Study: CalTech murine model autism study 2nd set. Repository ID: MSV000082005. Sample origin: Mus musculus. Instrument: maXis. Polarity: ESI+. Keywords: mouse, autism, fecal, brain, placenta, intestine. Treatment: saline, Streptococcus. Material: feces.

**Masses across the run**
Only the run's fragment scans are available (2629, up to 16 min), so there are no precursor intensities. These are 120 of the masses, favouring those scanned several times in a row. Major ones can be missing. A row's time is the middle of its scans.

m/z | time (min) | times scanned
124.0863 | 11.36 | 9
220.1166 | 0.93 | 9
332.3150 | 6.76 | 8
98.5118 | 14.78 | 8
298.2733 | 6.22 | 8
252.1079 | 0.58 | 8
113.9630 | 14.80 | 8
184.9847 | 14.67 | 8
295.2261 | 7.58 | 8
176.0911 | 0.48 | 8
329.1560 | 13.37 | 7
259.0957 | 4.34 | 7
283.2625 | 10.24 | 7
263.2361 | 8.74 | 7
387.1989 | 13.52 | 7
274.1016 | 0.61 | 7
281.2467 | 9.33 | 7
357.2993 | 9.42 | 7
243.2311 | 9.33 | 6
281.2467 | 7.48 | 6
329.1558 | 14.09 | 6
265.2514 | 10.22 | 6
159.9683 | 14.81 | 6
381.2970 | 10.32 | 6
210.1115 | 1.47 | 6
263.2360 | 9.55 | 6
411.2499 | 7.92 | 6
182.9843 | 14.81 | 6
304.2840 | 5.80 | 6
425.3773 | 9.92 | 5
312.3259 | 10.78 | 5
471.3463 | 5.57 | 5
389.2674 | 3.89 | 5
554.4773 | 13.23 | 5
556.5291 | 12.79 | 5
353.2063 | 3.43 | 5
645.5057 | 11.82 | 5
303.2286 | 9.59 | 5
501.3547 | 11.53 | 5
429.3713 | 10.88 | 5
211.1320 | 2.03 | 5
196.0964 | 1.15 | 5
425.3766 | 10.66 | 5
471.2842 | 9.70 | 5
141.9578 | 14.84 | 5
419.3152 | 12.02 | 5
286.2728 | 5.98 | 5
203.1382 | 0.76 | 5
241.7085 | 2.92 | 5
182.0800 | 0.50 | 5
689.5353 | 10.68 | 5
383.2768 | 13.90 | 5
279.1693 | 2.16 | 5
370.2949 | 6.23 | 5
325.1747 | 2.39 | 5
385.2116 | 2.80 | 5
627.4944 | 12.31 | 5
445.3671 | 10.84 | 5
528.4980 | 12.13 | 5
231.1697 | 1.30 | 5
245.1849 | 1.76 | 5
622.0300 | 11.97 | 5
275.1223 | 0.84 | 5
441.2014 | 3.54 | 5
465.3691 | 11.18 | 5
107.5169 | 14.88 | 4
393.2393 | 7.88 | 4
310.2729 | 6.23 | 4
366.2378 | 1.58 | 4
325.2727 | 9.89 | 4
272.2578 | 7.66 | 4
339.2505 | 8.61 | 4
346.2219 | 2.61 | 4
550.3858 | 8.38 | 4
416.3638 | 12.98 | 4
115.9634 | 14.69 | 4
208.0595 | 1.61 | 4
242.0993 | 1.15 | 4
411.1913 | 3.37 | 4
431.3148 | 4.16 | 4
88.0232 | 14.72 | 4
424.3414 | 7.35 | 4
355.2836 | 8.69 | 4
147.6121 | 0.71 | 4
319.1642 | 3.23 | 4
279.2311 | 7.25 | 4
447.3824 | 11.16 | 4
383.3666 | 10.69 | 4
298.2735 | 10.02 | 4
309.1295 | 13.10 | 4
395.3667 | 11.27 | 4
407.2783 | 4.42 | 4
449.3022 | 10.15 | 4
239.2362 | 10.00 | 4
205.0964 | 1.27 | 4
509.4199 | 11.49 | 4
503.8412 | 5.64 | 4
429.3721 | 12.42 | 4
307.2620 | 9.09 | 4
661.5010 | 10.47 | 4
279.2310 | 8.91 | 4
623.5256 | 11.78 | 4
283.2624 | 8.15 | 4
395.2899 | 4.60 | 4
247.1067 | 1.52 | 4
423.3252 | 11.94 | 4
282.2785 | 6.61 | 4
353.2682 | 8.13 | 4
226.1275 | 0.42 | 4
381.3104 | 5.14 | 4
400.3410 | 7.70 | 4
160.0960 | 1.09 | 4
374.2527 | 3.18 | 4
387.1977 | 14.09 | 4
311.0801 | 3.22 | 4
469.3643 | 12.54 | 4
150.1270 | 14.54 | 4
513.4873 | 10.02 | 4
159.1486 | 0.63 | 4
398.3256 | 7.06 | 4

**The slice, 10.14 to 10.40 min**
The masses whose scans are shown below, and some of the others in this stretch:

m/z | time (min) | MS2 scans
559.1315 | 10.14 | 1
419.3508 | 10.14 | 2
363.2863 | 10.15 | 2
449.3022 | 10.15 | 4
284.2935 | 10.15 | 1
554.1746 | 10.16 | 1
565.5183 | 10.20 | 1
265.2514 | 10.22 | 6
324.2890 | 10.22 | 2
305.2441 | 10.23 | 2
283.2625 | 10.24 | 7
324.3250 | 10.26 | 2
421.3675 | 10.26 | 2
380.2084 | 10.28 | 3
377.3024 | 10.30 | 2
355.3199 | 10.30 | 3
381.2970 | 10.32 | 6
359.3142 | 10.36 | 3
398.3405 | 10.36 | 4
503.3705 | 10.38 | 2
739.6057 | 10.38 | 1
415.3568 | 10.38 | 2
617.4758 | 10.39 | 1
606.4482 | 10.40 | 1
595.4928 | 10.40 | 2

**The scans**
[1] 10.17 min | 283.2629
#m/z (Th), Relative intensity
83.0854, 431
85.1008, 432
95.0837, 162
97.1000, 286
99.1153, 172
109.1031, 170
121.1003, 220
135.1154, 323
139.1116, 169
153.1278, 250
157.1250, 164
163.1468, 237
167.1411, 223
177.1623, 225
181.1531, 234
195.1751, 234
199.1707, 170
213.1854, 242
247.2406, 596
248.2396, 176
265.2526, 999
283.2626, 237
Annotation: Ion formula C18H35O2+; adduct and structure open. This scan alone may not settle the call. (p = 0.98).
Peak assignments:
- 83.0854: C6H11+
- 85.1008: C6H13+
- 97.1000: C7H13+
- 121.1003: C9H13+
- 135.1154: C10H15+
- 139.1116: C9H15O+
- 153.1278: C10H17O+
- 247.2406: C18H31+ (loss of 2 H2O)
- 265.2526: C18H33O+ (loss of H2O)
- 283.2626: precursor

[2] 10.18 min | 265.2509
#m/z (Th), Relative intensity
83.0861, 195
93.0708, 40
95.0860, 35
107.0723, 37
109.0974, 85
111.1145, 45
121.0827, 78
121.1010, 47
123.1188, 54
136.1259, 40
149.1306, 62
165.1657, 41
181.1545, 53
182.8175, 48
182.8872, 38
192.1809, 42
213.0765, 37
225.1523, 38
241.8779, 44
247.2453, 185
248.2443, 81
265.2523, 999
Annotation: Ion formula C18H33O+; adduct and structure open. This scan alone may not settle the call.

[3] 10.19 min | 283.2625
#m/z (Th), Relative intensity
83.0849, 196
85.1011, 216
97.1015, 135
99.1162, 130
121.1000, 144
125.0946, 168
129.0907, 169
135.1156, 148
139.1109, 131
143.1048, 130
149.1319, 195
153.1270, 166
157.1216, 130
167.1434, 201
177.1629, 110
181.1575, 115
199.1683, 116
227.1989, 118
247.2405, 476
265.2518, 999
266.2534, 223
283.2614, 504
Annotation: Ion formula C18H35O2+; adduct and structure open. (p = 1.00).
Peak assignments:
- 83.0849: C6H11+
- 85.1011: C6H13+
- 97.1015: C7H13+
- 99.1162: C7H15+
- 121.1000: C9H13+
- 125.0946: C8H13O+
- 129.0907: C7H13O2+
- 135.1156: C10H15+
- 139.1109: C9H15O+
- 149.1319: C11H17+
- 153.1270: C10H17O+
- 157.1216: C9H17O2+
- 181.1575: C12H21O+
- 199.1683: C12H23O2+ (loss of C6H12)
- 227.1989: C14H27O2+ (loss of C4H8)
- 247.2405: C18H31+ (loss of 2 H2O)
- 265.2518: C18H33O+ (loss of H2O)
- 283.2614: precursor

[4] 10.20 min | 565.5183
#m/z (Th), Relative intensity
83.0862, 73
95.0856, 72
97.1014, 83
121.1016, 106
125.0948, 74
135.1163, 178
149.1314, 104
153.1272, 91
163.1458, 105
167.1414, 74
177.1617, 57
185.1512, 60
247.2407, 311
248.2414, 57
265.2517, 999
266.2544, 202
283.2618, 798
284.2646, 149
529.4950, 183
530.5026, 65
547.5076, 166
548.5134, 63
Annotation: Ion formula C36H69O4+; adduct and structure open. (p = 1.00). Likely class: Fatty Acyls.
Peak assignments:
- 83.0862: C6H11+
- 95.0856: C7H11+
- 97.1014: C7H13+
- 121.1016: C9H13+
- 125.0948: C8H13O+
- 135.1163: C10H15+
- 149.1314: C11H17+
- 153.1272: C10H17O+
- 247.2407: C18H31+
- 265.2517: C18H33O+
- 283.2618: C18H35O2+
- 529.4950: C36H65O2+ (loss of 2 H2O)
- 547.5076: C36H67O3+ (loss of H2O)

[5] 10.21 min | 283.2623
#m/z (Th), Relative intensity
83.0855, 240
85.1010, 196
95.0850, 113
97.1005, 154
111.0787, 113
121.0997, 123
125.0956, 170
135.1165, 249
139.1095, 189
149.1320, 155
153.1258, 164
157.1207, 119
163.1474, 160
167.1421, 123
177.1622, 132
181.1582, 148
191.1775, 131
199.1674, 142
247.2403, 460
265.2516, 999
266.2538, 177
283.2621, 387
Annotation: Ion formula C18H35O2+; adduct and structure open. (p = 1.00).
Peak assignments:
- 83.0855: C6H11+
- 85.1010: C6H13+
- 95.0850: C7H11+
- 97.1005: C7H13+
- 125.0956: C8H13O+
- 135.1165: C10H15+
- 149.1320: C11H17+
- 153.1258: C10H17O+
- 167.1421: C11H19O+
- 181.1582: C12H21O+
- 247.2403: C18H31+ (loss of 2 H2O)
- 265.2516: C18H33O+ (loss of H2O)
- 283.2621: precursor

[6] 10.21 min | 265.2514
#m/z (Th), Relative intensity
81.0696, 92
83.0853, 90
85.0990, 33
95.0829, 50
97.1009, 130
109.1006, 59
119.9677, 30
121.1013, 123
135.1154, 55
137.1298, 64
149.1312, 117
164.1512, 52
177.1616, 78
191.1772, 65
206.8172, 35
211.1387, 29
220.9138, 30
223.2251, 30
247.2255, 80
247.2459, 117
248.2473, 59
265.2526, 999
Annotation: Ion formula C18H33O+; adduct and structure open.

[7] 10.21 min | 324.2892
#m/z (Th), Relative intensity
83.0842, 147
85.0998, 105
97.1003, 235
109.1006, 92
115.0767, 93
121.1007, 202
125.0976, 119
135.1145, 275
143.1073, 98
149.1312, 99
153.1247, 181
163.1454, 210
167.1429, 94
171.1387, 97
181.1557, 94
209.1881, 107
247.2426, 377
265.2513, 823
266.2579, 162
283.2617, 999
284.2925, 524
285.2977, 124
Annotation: Ion formula C20H38NO2+; adduct and structure open. This scan alone may not settle the call. (p = 0.90).
Peak assignments:
- 97.1003: C7H13+
- 109.1006: C8H13+
- 121.1007: C9H13+
- 149.1312: C11H17+
- 167.1429: C11H19O+
- 209.1881: C14H25O+
- 265.2513: C18H33O+ (loss of C2H5NO)
- 283.2617: C18H35O2+ (loss of C2H3N)

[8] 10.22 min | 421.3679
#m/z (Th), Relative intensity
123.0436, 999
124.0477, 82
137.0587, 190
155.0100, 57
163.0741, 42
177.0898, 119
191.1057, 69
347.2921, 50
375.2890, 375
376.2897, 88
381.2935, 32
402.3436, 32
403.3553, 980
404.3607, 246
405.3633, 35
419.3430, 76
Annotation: C27H49O3+; most likely C27H48O3 as [M+H]+. No structure assigned. (p = 0.97).
Peak assignments:
- 123.0436: C7H7O2+
- 137.0587: C8H9O2+
- 163.0741: C10H11O2+
- 177.0898: C11H13O2+
- 191.1057: C12H15O2+
- 347.2921: C23H39O2+ (loss of C4H10O)
- 403.3553: C27H47O2+ (loss of H2O)

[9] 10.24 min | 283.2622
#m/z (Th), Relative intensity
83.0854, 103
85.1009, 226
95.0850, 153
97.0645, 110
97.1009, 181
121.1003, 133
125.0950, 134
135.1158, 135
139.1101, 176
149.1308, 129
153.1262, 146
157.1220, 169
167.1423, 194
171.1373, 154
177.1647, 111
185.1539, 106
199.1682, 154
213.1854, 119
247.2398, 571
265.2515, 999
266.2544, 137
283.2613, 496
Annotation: Ion formula C18H35O2+; adduct and structure open. (p = 1.00).
Peak assignments:
- 83.0854: C6H11+
- 85.1009: C6H13+
- 95.0850: C7H11+
- 97.0645: C6H9O+
- 97.1009: C7H13+
- 121.1003: C9H13+
- 125.0950: C8H13O+
- 135.1158: C10H15+
- 153.1262: C10H17O+
- 157.1220: C9H17O2+
- 167.1423: C11H19O+
- 171.1373: C10H19O2+
- 185.1539: C11H21O2+ (loss of C7H14)
- 199.1682: C12H23O2+ (loss of C6H12)
- 247.2398: C18H31+ (loss of 2 H2O)
- 265.2515: C18H33O+ (loss of H2O)
- 283.2613: precursor

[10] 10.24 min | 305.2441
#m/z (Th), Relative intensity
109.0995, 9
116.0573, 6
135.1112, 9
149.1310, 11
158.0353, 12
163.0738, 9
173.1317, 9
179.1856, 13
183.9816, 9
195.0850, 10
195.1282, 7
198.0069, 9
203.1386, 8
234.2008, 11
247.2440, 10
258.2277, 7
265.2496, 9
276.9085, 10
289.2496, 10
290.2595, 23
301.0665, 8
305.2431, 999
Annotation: Ion formula C18H34NaO2+; adduct and structure open. Another ion of the same compound would help confirm this.

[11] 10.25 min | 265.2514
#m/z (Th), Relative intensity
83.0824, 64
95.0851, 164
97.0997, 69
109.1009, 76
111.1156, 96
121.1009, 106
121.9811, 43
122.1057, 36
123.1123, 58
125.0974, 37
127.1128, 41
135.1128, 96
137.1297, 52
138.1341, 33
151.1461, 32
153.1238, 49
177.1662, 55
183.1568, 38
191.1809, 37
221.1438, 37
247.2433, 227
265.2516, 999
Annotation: Ion formula C18H33O+; adduct and structure open. This scan alone may not settle the call.

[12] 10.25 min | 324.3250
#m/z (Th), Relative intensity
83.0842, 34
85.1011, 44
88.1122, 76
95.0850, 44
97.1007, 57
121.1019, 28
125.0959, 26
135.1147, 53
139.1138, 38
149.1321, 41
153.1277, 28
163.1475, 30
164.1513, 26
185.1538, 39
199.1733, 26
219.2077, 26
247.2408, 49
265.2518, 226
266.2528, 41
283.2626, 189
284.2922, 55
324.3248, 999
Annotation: Ion formula probably C21H42NO+.

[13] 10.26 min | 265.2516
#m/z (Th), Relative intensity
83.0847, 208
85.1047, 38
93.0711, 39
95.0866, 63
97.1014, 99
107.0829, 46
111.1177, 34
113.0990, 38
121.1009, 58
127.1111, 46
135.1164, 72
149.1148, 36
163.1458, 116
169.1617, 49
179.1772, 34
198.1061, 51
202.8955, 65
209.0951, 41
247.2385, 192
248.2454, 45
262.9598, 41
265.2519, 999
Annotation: Ion formula C18H33O+; adduct and structure open.

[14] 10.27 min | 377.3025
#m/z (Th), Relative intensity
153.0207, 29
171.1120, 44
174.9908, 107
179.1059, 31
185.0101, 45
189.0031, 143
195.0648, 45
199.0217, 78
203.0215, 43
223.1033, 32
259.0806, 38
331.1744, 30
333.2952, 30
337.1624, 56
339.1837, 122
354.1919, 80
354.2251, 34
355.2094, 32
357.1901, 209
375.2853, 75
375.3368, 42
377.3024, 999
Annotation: Ion formula probably C24H41O3+. This scan alone may not settle the call.

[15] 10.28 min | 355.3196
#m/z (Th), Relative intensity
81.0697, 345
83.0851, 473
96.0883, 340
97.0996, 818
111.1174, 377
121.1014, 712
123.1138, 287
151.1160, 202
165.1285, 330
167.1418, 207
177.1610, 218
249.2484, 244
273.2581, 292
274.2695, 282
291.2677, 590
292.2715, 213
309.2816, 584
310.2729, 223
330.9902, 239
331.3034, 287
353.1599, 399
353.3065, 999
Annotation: Ion formula C22H43O3+; adduct and structure open.

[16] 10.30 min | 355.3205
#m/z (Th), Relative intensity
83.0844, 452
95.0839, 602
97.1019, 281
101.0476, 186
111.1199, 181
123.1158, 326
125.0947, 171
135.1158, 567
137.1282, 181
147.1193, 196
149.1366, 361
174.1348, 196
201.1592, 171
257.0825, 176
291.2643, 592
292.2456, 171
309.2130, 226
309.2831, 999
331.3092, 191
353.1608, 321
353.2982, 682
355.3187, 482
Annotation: Ion formula probably C22H43O3+. This scan alone may not settle the call. Much of the strong signal is not assigned to this ion.

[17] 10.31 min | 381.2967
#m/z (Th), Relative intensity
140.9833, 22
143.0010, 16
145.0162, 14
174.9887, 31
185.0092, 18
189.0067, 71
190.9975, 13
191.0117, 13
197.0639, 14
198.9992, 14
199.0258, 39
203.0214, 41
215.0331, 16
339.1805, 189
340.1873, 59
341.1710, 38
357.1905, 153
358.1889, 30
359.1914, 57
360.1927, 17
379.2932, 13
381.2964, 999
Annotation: Ion formula C21H42NaO4+; adduct and structure open. Another ion of the same compound would help confirm this.

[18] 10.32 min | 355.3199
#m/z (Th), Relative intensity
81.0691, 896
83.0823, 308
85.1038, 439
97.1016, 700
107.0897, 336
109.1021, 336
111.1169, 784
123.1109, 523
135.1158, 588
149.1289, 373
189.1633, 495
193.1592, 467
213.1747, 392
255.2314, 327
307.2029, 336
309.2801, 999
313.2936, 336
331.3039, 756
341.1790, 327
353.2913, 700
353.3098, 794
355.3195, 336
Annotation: Ion formula probably C22H43O3+.

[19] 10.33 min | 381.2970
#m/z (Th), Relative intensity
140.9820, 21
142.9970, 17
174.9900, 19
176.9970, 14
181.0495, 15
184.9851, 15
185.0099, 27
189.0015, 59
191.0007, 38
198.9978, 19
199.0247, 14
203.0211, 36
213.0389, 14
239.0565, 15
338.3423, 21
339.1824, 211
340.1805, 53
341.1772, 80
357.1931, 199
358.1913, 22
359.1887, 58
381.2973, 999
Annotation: Ion formula C21H42NaO4+; adduct and structure open. Another ion of the same compound would help confirm this.

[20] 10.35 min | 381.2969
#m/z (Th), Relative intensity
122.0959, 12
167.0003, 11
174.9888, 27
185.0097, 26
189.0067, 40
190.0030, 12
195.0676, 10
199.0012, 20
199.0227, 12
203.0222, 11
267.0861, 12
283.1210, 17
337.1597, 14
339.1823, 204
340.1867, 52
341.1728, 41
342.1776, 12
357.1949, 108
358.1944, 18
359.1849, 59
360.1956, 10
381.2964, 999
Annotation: Ion formula C21H42NaO4+; adduct and structure open. Another ion of the same compound would help confirm this.

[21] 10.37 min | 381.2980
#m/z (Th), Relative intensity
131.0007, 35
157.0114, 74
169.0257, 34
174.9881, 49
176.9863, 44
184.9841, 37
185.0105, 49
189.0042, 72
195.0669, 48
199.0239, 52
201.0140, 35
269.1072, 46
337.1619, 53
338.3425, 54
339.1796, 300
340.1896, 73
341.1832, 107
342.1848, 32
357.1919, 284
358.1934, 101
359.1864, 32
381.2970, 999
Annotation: Ion formula C21H42NaO4+; adduct and structure open. Another ion of the same compound would help confirm this.

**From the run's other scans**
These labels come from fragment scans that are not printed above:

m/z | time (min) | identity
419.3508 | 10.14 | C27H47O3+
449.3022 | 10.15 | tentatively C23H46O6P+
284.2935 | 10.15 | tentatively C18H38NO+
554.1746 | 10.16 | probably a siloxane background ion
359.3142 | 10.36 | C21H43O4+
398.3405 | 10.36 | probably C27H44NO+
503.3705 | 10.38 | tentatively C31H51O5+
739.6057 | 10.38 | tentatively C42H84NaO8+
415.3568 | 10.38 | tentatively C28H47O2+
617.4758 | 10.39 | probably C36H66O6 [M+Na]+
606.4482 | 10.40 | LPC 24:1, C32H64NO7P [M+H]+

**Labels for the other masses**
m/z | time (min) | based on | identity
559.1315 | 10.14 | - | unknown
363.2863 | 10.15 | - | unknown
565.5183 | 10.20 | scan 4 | C36H69O4+
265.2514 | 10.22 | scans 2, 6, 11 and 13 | probably C18H33O+
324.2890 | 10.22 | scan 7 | probably C20H38NO2+
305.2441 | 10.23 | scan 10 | probably C18H34NaO2+
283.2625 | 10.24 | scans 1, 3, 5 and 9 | probably C18H35O2+
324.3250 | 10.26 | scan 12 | tentatively C21H42NO+
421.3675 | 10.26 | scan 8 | probably C27H48O3 [M+H]+
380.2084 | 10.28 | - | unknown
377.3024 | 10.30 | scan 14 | tentatively C24H41O3+
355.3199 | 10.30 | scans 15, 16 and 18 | probably C22H43O3+
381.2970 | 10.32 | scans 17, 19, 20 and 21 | probably C21H42NaO4+
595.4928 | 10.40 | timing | probably [M+H]+ of the molecule that gives 617.4758 (C36H66O6)

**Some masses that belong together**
- At 10.39 min, 2 masses probably come from one molecule, C36H66O6: 617.4758 [M+Na]+ and 595.4928 [M+H]+.